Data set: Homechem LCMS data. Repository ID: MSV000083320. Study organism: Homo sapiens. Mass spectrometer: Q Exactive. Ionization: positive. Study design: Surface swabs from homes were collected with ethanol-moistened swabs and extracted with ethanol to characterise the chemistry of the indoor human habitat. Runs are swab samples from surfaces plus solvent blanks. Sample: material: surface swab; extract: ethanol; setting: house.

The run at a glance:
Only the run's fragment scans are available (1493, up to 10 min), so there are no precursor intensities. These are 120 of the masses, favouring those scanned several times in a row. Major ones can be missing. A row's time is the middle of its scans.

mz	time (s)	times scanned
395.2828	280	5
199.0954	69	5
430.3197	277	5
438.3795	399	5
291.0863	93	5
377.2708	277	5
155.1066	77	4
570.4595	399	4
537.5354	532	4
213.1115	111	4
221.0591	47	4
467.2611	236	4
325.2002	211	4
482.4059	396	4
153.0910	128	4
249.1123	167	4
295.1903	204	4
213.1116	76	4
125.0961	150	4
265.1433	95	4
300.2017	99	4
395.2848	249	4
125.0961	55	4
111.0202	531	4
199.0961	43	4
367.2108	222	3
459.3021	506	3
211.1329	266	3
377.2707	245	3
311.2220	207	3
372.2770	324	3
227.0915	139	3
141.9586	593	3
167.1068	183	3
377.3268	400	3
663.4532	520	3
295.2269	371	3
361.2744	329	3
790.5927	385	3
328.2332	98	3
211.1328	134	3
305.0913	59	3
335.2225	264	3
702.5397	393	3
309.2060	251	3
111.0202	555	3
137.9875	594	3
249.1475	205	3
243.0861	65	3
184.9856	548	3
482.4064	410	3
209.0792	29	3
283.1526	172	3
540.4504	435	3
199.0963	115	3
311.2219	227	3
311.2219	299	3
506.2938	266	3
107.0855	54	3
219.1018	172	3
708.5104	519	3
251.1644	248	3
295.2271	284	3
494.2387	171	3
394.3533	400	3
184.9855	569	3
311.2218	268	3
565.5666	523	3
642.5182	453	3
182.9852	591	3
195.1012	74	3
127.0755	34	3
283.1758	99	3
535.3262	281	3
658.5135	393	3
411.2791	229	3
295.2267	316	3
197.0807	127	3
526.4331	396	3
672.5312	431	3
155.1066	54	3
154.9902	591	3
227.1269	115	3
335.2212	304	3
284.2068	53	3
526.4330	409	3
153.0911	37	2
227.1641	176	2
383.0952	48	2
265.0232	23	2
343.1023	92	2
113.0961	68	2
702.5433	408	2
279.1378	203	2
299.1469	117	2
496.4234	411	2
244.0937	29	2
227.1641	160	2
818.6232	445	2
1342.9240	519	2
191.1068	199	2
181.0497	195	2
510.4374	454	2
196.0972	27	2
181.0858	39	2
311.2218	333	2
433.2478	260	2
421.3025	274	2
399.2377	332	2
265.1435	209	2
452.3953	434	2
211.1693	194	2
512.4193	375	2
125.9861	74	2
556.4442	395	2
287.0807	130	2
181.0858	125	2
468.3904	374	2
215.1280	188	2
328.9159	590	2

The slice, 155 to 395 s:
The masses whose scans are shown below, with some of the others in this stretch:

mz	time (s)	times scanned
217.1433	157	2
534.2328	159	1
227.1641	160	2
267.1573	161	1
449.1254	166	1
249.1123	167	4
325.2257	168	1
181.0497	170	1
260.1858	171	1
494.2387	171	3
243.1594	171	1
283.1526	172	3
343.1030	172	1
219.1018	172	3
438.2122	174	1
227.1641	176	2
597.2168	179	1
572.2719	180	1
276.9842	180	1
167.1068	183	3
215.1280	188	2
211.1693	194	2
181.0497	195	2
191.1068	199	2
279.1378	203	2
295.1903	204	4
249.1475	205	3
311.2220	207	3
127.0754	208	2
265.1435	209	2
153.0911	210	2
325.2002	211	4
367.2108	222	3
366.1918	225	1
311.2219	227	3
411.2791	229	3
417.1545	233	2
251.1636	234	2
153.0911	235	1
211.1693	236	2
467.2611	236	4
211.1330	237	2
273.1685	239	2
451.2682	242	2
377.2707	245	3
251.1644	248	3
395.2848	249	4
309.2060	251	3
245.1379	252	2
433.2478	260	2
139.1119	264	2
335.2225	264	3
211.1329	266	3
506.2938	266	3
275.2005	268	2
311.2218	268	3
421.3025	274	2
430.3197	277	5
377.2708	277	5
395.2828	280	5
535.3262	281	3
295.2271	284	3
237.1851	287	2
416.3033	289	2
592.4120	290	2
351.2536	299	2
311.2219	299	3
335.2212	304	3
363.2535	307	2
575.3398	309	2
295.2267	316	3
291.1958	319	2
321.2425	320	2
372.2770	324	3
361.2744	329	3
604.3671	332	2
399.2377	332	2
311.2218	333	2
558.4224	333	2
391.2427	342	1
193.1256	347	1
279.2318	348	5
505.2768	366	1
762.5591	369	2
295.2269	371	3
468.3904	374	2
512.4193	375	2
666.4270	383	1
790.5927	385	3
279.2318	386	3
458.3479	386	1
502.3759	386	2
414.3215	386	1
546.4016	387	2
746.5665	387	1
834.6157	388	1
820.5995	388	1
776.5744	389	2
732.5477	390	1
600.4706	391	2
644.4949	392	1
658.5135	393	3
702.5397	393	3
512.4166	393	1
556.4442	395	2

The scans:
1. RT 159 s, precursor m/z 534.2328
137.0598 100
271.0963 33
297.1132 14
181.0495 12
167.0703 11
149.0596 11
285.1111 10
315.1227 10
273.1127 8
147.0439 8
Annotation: Ion C27H36NO10+, likely [M+NH4]+ of C27H32O10; structure open.
Possible structures for C27H32O10 [M+NH4]+ (probability): COc1cc(C(O)C(CO)Oc2ccc(C(O)C(CO)c3ccc(O)c(OC)c3)cc2OC)ccc1O: 32% | COc1cc(C(O)C(CO)Oc2ccc(C(O)C(CO)Oc3ccccc3OC)cc2OC)ccc1O: 6% | other: 62%

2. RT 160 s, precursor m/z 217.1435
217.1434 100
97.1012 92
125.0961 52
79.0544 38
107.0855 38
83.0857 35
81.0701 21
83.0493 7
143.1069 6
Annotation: A weak lead: MG 8:0;O, C11H22O5, [M+H-H2O]+.

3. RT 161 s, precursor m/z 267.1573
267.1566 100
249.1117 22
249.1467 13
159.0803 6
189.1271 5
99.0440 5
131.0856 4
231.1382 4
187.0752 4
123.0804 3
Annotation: Neutral losses: H2O to 249.1467. Best ion formula, uncertain: C13H24NaO4+. A better scan would help confirm this.
Possible structures for C13H24O4 [M+Na]+ (probability): 6-(1-hydroxybutyl)-2,2,6-trimethyloxane-3-carboxylic acid, CCCC(O)C1(C)CCC(C(=O)O)C(C)(C)O1: 23% | CC(C)C(O)C1(C)CCC(C(=O)O)C(C)(C)O1: 8% | COC(=O)C1CCC(C)(C(C)(C)O)OC1(C)C: 3% | other: 66%

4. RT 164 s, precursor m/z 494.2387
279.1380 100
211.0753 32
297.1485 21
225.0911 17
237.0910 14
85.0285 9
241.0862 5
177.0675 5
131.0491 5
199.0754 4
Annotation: Assigned ions: 297.1485 C19H21O3+, 211.0753 C14H11O2+. Ion C25H36NO9+, likely [M+NH4]+ of C25H32O9; structure open. Much of the strong signal is not assigned to this ion.

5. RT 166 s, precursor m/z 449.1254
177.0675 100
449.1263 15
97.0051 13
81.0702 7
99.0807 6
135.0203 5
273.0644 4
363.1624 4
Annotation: Fragment formulas: 177.0675 C7H14O3P+, 99.0807 C6H11O+, 97.0051 CH6O3P+, 81.0702 C6H9+. Tentatively CCC1(COP(C)(=O)OCC2(CC)COP(C)(=O)OC2)COP(C)(=O)OC1 (C15H31O9P3, [M+H]+). Likely class: Organic phosphonic acids and derivatives.
Possible structures for C15H31O9P3 [M+H]+ (probability): CCC1(COP(C)(=O)OCC2(CC)COP(C)(=O)OC2)COP(C)(=O)OC1: 67% | other: 33%

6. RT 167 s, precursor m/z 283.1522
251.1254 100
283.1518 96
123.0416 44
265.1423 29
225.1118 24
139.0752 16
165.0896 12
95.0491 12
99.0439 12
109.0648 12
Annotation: Neutral losses: H2O to 265.1423, CH4O to 251.1254. Small ions: 109.0648 C7H9O+, 99.0439 C5H7O2+, 95.0491 C6H7O+.

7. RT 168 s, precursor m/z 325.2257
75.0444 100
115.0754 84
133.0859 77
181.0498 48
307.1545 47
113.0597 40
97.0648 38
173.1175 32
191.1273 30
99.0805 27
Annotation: Small ions: 133.0859 C6H13O3+, 115.0754 C6H11O2+, 113.0597 C6H9O2+, 97.0648 C6H9O+, 75.0444 C3H7O2+. Often a marker: 133.0859 (polyethylene glycol unit); isomers are possible.

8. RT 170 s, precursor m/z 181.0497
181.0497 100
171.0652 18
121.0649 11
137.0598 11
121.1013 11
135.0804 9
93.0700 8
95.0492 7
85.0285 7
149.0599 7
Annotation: Neutral losses: CO2 to 137.0598, C3H2O3 to 95.0492. Assigned ions: 137.0598 C8H9O2+, 93.0700 C7H9+. Ion formula C9H9O4+; adduct and structure open.

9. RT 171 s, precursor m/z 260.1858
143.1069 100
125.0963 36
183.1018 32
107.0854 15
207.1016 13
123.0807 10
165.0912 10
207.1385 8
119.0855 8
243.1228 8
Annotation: Ion C13H26NO4+, likely [M+NH4]+ of C13H22O4; structure open.

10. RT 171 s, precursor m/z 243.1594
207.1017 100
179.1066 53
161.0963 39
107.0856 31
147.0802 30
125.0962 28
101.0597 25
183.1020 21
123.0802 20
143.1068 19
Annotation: Elutes with scan 9, and together they fit one molecule, C13H22O4, as [M+NH4]+ there and [M+H]+ here. The ion is then C13H23O4+.

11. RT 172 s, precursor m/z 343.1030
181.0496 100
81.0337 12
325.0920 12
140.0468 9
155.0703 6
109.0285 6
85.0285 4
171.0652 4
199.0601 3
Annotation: Neutral losses: H2O to 325.0920, C6H10O5 to 181.0496. Assigned ions: 325.0920 C15H17O8+, 181.0496 C9H9O4+, 81.0337 C5H5O+. Tentatively COc1cc(C(=O)OCC2OC(O)C(O)C(O)C2O)cc(OC)c1O or a related isomer (C15H20O10, [M+H-H2O]+). Likely class: Tannins.

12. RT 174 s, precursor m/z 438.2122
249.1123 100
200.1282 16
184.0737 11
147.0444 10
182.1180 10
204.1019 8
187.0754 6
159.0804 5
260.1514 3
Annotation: [M+NH4]+ of C22H28O8, probably Lyoniresinol, COc1cc(C2c3c(cc(OC)c(O)c3OC)CC(CO)C2CO)cc(OC)c1O.
Possible structures for C22H28O8 [M+NH4]+ (probability): Lyoniresinol, COc1cc(C2c3c(cc(OC)c(O)c3OC)CC(CO)C2CO)cc(OC)c1O: 79% | COc1cc(C2c3c(cc(OC)c(OC)c3O)CC(CO)C2CO)cc(OC)c1O: 6% | COc1cc(C2c3c(cc(OC)c(O)c3OC)CC(CO)C2CO)cc(CO)c1O: 3% | other: 12%

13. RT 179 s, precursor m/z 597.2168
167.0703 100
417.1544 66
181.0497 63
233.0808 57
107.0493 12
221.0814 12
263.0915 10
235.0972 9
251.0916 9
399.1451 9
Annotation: Neutral losses: C6H12O6 to 417.1544. Fragments: 417.1544 C22H25O8+, 181.0497 C9H9O4+, 167.0703 C9H11O3+. Tentatively COc1cc(C(=O)C2COC(c3cc(OC)c(OC4OC(CO)C(O)C(O)C4O)c(OC)c3)C2CO)cc(OC)c1O or a related isomer (C28H36O14, [M+H]+). Likely class: Lignan glycosides.

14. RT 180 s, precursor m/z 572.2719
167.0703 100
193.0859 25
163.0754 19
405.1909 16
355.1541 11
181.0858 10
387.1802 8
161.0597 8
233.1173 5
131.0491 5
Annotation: Assigned ions: 405.1909 C22H29O7+, 193.0859 C11H13O3+, 167.0703 C9H11O3+, 163.0754 C10H11O2+. Tentatively Ssioriside, COc1cc(CC(CO)C(COC2OCC(O)C(O)C2O)Cc2cc(OC)c(O)c(OC)c2)cc(OC)c1O or a related isomer (C27H38O12, [M+NH4]+). Likely class: Lignan glycosides.

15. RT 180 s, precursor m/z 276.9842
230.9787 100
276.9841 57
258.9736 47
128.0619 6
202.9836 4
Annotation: Likely inorganic or metal-containing ion.

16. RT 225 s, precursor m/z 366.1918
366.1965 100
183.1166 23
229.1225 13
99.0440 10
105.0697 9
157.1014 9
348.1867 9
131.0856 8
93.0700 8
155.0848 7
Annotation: Candidate ion formulas, none certain: C19H28NO6+ 0.52. Under C19H28NO6+: fragments: 229.1225 C15H17O2+, 183.1166 C14H15+, 105.0697 C8H9+, 99.0440 C5H7O2+.

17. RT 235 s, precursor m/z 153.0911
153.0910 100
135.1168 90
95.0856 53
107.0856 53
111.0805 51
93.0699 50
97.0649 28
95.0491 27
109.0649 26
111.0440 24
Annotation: Neutral losses: C2H2O to 111.0805, C3H6 to 111.0440, CH2O2 to 107.0856, C2H4O2 to 93.0699. Ion formula C9H13O2+; adduct and structure open.

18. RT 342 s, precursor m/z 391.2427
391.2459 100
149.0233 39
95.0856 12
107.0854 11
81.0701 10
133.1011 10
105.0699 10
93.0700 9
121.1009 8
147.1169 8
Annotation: Small ions: 133.1011 C10H13+, 107.0854 C8H11+, 105.0699 C8H9+, 95.0856 C7H11+, 81.0701 C6H9+.

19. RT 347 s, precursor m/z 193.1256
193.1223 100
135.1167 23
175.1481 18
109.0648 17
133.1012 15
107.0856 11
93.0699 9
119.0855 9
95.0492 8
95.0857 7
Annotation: Not annotated.

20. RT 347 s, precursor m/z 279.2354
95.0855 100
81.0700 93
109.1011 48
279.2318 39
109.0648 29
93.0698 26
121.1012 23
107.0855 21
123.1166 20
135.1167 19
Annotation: Unknown.

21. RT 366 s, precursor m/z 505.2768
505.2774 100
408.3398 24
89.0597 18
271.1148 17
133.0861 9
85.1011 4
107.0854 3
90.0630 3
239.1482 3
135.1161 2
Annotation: Small ions: 133.0861 C6H13O3+, 107.0854 C8H11+, 89.0597 C4H9O2+, 85.1011 C6H13+. Often a marker: 133.0861 (polyethylene glycol unit), 89.0597 (polyethylene glycol unit); isomers are possible.

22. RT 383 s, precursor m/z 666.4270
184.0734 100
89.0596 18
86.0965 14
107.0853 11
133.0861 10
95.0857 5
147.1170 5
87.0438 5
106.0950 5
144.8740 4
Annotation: Small ions: 133.0861 C6H13O3+, 107.0853 C8H11+, 95.0857 C7H11+, 89.0596 C4H9O2+, 86.0965 C5H12N+. Often a marker: 89.0596 (polyethylene glycol unit); isomers are possible.

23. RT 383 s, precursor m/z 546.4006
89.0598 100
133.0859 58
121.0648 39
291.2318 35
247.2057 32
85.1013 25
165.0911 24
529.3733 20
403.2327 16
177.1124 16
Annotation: Neutral losses: NH3 to 529.3733. Assigned ions: 291.2318 C19H31O2+, 121.0648 C8H9O+. Tentatively CCCCCCCCCc1ccc(OCCOCCOCCOCCOCCOCCOCCO)cc1 or a related isomer (C29H52O8, [M+NH4]+). Likely class: Benzene and substituted derivatives.
Possible structures for C29H52O8 [M+NH4]+ (probability): CCCCCCCCCc1ccc(OCCOCCOCCOCCOCCOCCOCCO)cc1: 22% | CCCCCCC(C)(C)c1ccc(OCCOCCOCCOCCOCCOCCOCCO)cc1: 18% | other: 60%

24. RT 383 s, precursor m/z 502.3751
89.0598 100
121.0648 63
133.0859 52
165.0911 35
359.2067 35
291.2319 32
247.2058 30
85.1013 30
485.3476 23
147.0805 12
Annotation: Neutral losses: NH3 to 485.3476. Ion C27H52NO7+, likely [M+NH4]+ of C27H48O7; structure open. Likely class: Benzene and substituted derivatives.
Possible structures for C27H48O7 [M+NH4]+ (probability): CCCCCCC(C)(C)c1ccc(OCCOCCOCCOCCOCCOCCO)cc1: 21% | CCCCCCCCCc1ccc(OCCOCCOCCOCCOCCOCCO)cc1: 14% | other: 65%

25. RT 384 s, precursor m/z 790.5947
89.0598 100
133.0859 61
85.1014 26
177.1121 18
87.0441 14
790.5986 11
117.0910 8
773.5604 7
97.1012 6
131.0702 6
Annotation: Small ions: 133.0859 C6H13O3+, 117.0910 C6H13O2+, 89.0598 C4H9O2+, 87.0441 C4H7O2+, 85.1014 C6H13+. Often a marker: 133.0859 (polyethylene glycol unit), 89.0598 (polyethylene glycol unit); isomers are possible.

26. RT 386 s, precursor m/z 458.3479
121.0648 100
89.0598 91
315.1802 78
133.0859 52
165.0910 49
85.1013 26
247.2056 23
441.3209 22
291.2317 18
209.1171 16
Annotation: Neutral losses: NH3 to 441.3209. Ion C25H48NO6+, likely [M+NH4]+ of C25H44O6; structure open. Likely class: Benzene and substituted derivatives.
Possible structures for C25H44O6 [M+NH4]+ (probability): CCCCCCC(C)(C)c1ccc(OCCOCCOCCOCCOCCO)cc1: 28% | CCCCCCCCCc1ccc(OCCOCCOCCOCCOCCO)cc1: 14% | other: 58%

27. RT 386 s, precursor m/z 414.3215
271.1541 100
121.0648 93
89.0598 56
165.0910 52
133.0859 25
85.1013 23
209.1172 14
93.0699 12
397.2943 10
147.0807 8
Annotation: Ion C23H44NO5+, likely [M+NH4]+ of C23H40O5; structure open.

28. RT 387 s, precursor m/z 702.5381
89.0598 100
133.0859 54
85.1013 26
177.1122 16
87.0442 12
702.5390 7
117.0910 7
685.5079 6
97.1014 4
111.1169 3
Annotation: Assigned ions: 133.0859 C6H13O3+, 89.0598 C4H9O2+, 85.1013 C6H13+. Ion C35H76NO12+, likely [M+NH4]+ of C35H72O12; structure open. Likely class: Organooxygen compounds.
Possible structures for C35H72O12 [M+NH4]+ (probability): CCCCCCCCCCCCCOCCOCCOCCOCCOCCOCCOCCOCCOCCOCCOCCO: 47% | CC(C)CCCCCCCCCCOCCOCCOCCOCCOCCOCCOCCOCCOCCOCCOCCO: 4% | other: 49%

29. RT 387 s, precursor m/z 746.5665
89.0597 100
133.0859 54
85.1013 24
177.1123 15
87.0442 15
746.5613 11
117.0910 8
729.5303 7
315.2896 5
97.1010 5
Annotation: Assigned ions: 133.0859 C6H13O3+, 89.0597 C4H9O2+, 85.1013 C6H13+. Tentatively CCCCCCCCCCCCCOCCOCCOCCOCCOCCOCCOCCOCCOCCOCCOCCOCCO or a related isomer (C37H76O13, [M+NH4]+).
Possible structures for C37H76O13 [M+NH4]+ (probability): CCCCCCCCCCCCCOCCOCCOCCOCCOCCOCCOCCOCCOCCOCCOCCOCCO: 37% | CC(C)CCCCCCCCCCOCCOCCOCCOCCOCCOCCOCCOCCOCCOCCOCCOCCO: 4% | other: 59%

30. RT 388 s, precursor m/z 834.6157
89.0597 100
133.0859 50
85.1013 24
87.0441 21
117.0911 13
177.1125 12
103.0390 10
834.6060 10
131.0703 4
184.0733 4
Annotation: Tentatively CCCCCCCCCCCCCOCCOCCOCCOCCOCCOCCOCCOCCOCCOCCOCCOCCOCCOCCO or a related isomer (C41H84O15, [M+NH4]+). Likely class: Organooxygen compounds.
Possible structures for C41H84O15 [M+NH4]+ (probability): CCCCCCCCCCCCCOCCOCCOCCOCCOCCOCCOCCOCCOCCOCCOCCOCCOCCOCCO: 37% | CC(C)CCCCCCCCCCOCCOCCOCCOCCOCCOCCOCCOCCOCCOCCOCCOCCOCCOCCO: 5% | other: 58%

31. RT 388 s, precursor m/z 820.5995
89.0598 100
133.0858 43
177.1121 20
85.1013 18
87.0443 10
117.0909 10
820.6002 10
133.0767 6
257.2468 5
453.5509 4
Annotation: Tentatively CCCCCCCCCCCCOCCOCCOCCOCCOCCOCCOCCOCCOCCOCCOCCOCCOCCOCCO or a related isomer (C40H82O15, [M+NH4]+). Likely class: Organooxygen compounds.

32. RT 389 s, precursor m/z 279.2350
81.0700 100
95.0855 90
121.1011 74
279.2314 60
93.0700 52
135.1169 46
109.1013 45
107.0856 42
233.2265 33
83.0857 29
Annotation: Unknown.

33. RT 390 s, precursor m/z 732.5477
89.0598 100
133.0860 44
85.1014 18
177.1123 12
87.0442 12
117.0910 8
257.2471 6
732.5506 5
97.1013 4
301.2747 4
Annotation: Tentatively CCCCCCCCCCCCOCCOCCOCCOCCOCCOCCOCCOCCOCCOCCOCCOCCO or a related isomer (C36H74O13, [M+NH4]+). Likely class: Organooxygen compounds.

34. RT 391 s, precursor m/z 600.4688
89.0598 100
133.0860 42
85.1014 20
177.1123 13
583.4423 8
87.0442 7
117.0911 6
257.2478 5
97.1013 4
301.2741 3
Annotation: Peaks explained: 583.4423 C30H63O10+, 177.1123 C8H17O4+, 133.0860 C6H13O3+, 89.0598 C4H9O2+, 87.0442 C4H7O2+, 85.1014 C6H13+. Tentatively CCCCCCCCCCOCC(C)OCC(C)OCCOCCOCCOCCOCCOCCOCCO or a related isomer (C30H62O10, [M+NH4]+). Likely class: Organooxygen compounds.

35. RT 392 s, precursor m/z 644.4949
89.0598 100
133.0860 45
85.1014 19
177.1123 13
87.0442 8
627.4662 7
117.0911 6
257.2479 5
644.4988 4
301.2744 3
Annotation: Tentatively CCCCCCCCCCCCOCCOCCOCCOCCOCCOCCOCCOCCOCCOCCO or a related isomer (C32H66O11, [M+NH4]+). Likely class: Organooxygen compounds.

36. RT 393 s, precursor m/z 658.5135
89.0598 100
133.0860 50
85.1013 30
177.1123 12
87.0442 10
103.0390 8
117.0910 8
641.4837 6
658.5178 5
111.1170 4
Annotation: Tentatively C13-Alcohol-10-ethoxylate, CCCCCCCCCCCCCOCCOCCOCCOCCOCCOCCOCCOCCOCCOCCO or a related isomer (C33H68O11, [M+NH4]+). Likely class: Organooxygen compounds.
Possible structures for C33H68O11 [M+NH4]+ (probability): C13-Alcohol-10-ethoxylate, CCCCCCCCCCCCCOCCOCCOCCOCCOCCOCCOCCOCCOCCOCCO: 41% | CC(C)CCCCCCCCCCOCCOCCOCCOCCOCCOCCOCCOCCOCCOCCO: 5% | other: 54%

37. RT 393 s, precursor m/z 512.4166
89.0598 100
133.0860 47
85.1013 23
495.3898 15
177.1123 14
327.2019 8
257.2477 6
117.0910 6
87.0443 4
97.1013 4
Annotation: Neutral losses: NH3 to 495.3898. [M+NH4]+ of C26H54O8; probably Dodecylheptaglycol, CCCCCCCCCCCCOCCOCCOCCOCCOCCOCCOCCO or a near isomer. Likely class: Organooxygen compounds.

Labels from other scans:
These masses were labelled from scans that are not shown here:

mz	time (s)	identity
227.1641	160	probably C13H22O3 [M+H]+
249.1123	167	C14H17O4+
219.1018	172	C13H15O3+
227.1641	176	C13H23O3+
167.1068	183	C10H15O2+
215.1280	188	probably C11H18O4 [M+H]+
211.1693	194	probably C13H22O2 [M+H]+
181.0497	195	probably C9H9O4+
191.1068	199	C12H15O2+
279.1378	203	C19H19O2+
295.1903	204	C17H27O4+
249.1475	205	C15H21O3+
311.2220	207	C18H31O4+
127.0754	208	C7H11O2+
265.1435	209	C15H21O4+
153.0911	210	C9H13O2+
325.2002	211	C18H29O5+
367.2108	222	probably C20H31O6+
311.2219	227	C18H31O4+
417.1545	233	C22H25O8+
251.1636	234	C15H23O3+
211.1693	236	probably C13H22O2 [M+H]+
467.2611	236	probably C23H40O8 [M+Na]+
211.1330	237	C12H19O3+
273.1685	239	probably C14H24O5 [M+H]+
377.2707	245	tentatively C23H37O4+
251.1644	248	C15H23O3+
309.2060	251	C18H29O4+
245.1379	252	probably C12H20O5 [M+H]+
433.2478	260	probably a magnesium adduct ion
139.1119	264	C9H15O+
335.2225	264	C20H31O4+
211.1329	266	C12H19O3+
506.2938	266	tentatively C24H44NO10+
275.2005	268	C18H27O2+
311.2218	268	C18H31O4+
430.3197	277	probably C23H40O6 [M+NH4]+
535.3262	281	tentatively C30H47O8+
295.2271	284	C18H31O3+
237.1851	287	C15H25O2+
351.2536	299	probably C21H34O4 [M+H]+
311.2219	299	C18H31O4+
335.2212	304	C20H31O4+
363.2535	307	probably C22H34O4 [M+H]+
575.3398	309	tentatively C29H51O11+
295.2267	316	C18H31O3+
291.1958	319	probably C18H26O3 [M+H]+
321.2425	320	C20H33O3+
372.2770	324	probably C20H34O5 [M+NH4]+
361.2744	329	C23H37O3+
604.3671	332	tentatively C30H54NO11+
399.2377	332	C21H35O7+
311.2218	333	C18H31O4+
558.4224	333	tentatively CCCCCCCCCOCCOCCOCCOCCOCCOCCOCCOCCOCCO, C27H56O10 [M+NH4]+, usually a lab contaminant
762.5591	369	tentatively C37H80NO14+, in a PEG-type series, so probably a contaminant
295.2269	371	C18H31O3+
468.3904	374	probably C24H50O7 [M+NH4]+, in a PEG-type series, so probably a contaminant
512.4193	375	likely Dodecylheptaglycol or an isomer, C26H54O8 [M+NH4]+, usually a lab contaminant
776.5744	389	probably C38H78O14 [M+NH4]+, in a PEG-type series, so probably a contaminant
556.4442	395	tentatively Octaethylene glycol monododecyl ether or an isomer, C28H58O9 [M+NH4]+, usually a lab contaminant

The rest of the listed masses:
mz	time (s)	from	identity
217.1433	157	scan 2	tentatively MG 8:0;O, C11H22O5 [M+H-H2O]+
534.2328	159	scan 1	probably C27H32O10 [M+NH4]+
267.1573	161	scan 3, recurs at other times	tentatively C13H24NaO4+ (perhaps background, or a peak's tail)
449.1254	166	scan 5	tentatively CCC1(COP(C)(=O)OCC2(CC)COP(C)(=O)OC2)COP(C)(=O)OC1, C15H31O9P3 [M+H]+, usually a lab contaminant
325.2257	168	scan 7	unknown
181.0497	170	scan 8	C9H9O4+
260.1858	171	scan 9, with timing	probably [M+NH4]+ of the molecule that gives 243.1594 (C13H22O4)
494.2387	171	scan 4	probably C25H32O9 [M+NH4]+ (the spectrum may be mixed)
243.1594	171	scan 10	probably C13H22O4 [M+H]+
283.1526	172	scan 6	unknown
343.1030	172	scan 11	tentatively COc1cc(C(=O)OCC2OC(O)C(O)C(O)C2O)cc(OC)c1O or an isomer, C15H20O10 [M+H-H2O]+
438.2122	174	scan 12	likely Lyoniresinol, C22H28O8 [M+NH4]+
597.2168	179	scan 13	tentatively COc1cc(C(=O)C2COC(c3cc(OC)c(OC4OC(CO)C(O)C(O)C4O)c(OC)c3)C2CO)cc(OC)c1O or an isomer, C28H36O14 [M+H]+
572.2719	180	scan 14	tentatively Ssioriside or an isomer, C27H38O12 [M+NH4]+
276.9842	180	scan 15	probably an inorganic or metal-containing ion
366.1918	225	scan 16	unknown
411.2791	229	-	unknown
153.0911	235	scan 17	C9H13O2+
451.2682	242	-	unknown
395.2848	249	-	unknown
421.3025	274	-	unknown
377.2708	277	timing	probably [M+H-2H2O]+ of the molecule that gives 430.3197 (C23H40O6)
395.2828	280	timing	probably [M+H-H2O]+ of the molecule that gives 430.3197 (C23H40O6)
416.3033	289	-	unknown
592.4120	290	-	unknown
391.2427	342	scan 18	unknown
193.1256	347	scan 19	unknown
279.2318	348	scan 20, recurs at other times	unknown (perhaps background, or a peak's tail)
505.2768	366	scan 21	unknown
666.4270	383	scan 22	unknown
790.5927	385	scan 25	unknown
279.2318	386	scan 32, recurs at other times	unknown (perhaps background, or a peak's tail)
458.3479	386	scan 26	probably C25H44O6 [M+NH4]+, in a PEG-type series, so probably a contaminant
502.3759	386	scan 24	probably C27H48O7 [M+NH4]+, in a PEG-type series, so probably a contaminant
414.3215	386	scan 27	probably C23H40O5 [M+NH4]+, in a PEG-type series, so probably a contaminant
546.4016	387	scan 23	tentatively CCCCCCCCCc1ccc(OCCOCCOCCOCCOCCOCCOCCO)cc1 or an isomer, C29H52O8 [M+NH4]+, usually a lab contaminant
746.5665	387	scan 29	tentatively CCCCCCCCCCCCCOCCOCCOCCOCCOCCOCCOCCOCCOCCOCCOCCOCCO or an isomer, C37H76O13 [M+NH4]+, usually a lab contaminant
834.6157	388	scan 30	tentatively CCCCCCCCCCCCCOCCOCCOCCOCCOCCOCCOCCOCCOCCOCCOCCOCCOCCOCCO or an isomer, C41H84O15 [M+NH4]+, usually a lab contaminant
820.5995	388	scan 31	tentatively CCCCCCCCCCCCOCCOCCOCCOCCOCCOCCOCCOCCOCCOCCOCCOCCOCCOCCO or an isomer, C40H82O15 [M+NH4]+, usually a lab contaminant
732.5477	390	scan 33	tentatively CCCCCCCCCCCCOCCOCCOCCOCCOCCOCCOCCOCCOCCOCCOCCOCCO or an isomer, C36H74O13 [M+NH4]+, usually a lab contaminant
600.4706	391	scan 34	tentatively CCCCCCCCCCOCC(C)OCC(C)OCCOCCOCCOCCOCCOCCOCCO or an isomer, C30H62O10 [M+NH4]+, usually a lab contaminant
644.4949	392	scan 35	tentatively CCCCCCCCCCCCOCCOCCOCCOCCOCCOCCOCCOCCOCCOCCO or an isomer, C32H66O11 [M+NH4]+, usually a lab contaminant
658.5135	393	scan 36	tentatively C13-Alcohol-10-ethoxylate or an isomer, C33H68O11 [M+NH4]+, usually a lab contaminant
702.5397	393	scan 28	probably C35H72O12 [M+NH4]+
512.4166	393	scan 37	likely Dodecylheptaglycol or an isomer, C26H54O8 [M+NH4]+, usually a lab contaminant

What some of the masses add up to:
- At 171 s, 2 masses probably come from one molecule, C13H22O4: 243.1594 [M+H]+ and 260.1858 [M+NH4]+.
- At 277 s, 3 masses probably come from one molecule, C23H40O6: 430.3197 [M+NH4]+, 395.2828 [M+H-H2O]+ and 377.2708 [M+H-2H2O]+.